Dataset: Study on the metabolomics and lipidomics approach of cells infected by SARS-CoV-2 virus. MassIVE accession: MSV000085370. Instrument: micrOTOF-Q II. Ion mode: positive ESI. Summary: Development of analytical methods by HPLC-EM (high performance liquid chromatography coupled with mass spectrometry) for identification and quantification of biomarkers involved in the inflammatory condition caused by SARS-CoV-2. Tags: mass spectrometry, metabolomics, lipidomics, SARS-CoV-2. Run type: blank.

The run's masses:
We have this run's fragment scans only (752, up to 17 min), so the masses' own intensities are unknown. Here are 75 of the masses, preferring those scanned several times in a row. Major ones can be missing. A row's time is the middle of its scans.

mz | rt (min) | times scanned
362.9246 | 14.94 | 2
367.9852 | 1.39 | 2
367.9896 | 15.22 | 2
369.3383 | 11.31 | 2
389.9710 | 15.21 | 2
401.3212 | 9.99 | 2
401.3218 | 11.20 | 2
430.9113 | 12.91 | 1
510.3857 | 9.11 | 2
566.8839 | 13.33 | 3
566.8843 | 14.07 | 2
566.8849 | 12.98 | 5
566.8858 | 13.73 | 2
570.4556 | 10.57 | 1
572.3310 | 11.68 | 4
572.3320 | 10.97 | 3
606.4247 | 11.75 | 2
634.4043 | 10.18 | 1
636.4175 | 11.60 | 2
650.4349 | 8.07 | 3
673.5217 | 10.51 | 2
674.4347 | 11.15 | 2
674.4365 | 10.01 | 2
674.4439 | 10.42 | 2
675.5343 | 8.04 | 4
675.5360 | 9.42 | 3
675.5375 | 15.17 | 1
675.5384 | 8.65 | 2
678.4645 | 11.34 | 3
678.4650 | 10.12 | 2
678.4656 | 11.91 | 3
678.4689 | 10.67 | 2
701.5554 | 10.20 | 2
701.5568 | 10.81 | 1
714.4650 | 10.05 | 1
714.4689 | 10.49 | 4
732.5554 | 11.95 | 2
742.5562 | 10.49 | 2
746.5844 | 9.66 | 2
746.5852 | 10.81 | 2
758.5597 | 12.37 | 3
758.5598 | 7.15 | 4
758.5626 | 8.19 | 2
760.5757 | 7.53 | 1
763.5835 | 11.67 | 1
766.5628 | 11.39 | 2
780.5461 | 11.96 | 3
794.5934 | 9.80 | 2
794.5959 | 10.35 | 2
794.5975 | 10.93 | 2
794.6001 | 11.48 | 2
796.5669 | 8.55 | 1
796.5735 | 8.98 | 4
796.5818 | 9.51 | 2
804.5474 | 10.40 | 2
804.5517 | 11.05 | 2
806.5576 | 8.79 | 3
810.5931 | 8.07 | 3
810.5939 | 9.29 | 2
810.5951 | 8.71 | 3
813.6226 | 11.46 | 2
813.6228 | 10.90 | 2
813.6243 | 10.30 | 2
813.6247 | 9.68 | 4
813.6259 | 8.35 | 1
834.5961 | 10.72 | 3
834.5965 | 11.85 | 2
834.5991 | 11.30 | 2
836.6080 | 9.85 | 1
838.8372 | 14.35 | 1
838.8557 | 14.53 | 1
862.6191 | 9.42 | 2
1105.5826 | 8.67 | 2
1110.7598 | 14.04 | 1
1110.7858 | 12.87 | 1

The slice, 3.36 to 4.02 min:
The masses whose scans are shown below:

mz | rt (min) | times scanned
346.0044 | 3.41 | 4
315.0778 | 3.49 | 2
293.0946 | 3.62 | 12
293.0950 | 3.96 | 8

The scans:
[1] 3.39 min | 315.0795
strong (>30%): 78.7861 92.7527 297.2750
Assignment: Ion formula probably C10H16N2NaO8+. This ion alone may not settle the call.

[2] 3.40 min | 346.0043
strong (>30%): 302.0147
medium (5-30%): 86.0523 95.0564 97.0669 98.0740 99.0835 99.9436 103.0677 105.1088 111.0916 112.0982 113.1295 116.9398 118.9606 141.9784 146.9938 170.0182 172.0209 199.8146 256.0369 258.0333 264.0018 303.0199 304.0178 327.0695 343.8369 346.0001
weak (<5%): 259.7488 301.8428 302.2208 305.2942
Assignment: Neutral losses: CO2 to 302.0147. Small ions: 111.0916 C6H11N2+. No formula scored well. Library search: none.

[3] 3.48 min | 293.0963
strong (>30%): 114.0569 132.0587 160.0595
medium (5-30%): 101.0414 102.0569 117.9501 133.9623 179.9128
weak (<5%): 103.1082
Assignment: Composition C10H17N2O8+; not identified further. This scan alone may not settle the call. Some main peaks are unassigned, so the spectrum may be mixed.

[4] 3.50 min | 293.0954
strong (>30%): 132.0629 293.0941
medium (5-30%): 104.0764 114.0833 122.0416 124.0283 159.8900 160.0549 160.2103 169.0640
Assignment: Composition C10H17N2O8+; not identified further.

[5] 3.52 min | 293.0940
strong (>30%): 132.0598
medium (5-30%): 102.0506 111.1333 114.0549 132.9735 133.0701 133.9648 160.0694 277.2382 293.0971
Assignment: Ion formula probably C10H17N2O8+. Some main peaks are unassigned, so the spectrum may be mixed.

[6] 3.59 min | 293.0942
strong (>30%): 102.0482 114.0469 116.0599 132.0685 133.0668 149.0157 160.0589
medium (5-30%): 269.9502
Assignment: Composition C10H17N2O8+; not identified further. This scan alone may not settle the call.

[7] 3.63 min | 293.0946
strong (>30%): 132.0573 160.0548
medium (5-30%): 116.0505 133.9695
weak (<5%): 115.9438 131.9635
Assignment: Ion formula probably C10H17N2O8+. This scan alone may not settle the call.

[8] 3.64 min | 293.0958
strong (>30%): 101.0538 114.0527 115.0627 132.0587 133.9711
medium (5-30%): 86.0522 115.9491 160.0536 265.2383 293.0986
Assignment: Composition C10H17N2O8+; not identified further. This scan alone may not settle the call. Some main peaks are unassigned, so the spectrum may be mixed.

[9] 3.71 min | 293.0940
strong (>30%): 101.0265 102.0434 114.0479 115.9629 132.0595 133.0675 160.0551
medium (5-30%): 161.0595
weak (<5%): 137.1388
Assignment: Composition C10H17N2O8+; not identified further. This scan alone may not settle the call. Some main peaks are unassigned, so the spectrum may be mixed.

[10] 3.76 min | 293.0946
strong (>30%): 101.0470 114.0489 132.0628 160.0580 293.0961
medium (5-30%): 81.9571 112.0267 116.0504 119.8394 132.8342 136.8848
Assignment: Composition C10H17N2O8+; not identified further. This scan alone may not settle the call.

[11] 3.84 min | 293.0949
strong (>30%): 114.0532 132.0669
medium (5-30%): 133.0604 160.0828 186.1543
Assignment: Tentatively EDTA, O=C(O)CN(CCN(CC(=O)O)CC(=O)O)CC(=O)O (C10H16N2O8, [M+H]+). (p = 0.68). Likely class: Carboxylic acids and derivatives.
Ranked candidates for C10H16N2O8 [M+H]+: EDTA, O=C(O)CN(CCN(CC(=O)O)CC(=O)O)CC(=O)O (0.68) | O=C(O)CN(C=C(O)O)CCN(CC(=O)O)CC(=O)O (0.04) | O=COCN(CCN(CC(=O)O)CC(=O)O)CC(=O)O (0.03) | not listed (0.25)
Fragment ions: 133.0604: C4H9N2O3+ | 132.0669: C8H8N2+•

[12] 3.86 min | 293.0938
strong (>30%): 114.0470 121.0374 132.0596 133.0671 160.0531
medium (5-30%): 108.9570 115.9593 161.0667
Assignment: Composition C10H17N2O8+; not identified further. This scan alone may not settle the call.

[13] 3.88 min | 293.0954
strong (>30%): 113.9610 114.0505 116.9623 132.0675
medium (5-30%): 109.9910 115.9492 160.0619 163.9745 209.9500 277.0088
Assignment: Tentatively EDTA, O=C(O)CN(CCN(CC(=O)O)CC(=O)O)CC(=O)O (C10H16N2O8, [M+H]+). Some main peaks are unassigned, so the spectrum may be mixed.

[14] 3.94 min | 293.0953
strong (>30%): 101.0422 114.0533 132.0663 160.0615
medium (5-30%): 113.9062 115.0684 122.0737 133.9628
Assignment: Composition C10H17N2O8+; not identified further. This scan alone may not settle the call.

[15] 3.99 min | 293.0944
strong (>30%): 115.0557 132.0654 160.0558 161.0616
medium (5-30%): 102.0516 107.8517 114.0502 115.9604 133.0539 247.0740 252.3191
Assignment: Tentatively EDTA, O=C(O)CN(CCN(CC(=O)O)CC(=O)O)CC(=O)O (C10H16N2O8, [M+H]+). Some main peaks are unassigned, so the spectrum may be mixed.

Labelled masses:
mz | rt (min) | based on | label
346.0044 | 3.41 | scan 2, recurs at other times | no label (perhaps background, or a peak's tail)
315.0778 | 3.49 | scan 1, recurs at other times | tentatively C10H16N2NaO8+ (perhaps background, or a peak's tail)
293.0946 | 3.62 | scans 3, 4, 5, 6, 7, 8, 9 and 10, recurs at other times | probably C10H17N2O8+ (the spectrum may be mixed) (perhaps background, or a peak's tail)
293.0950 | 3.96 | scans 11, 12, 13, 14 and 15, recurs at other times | tentatively EDTA, C10H16N2O8 [M+H]+, usually a lab contaminant (perhaps background, or a peak's tail)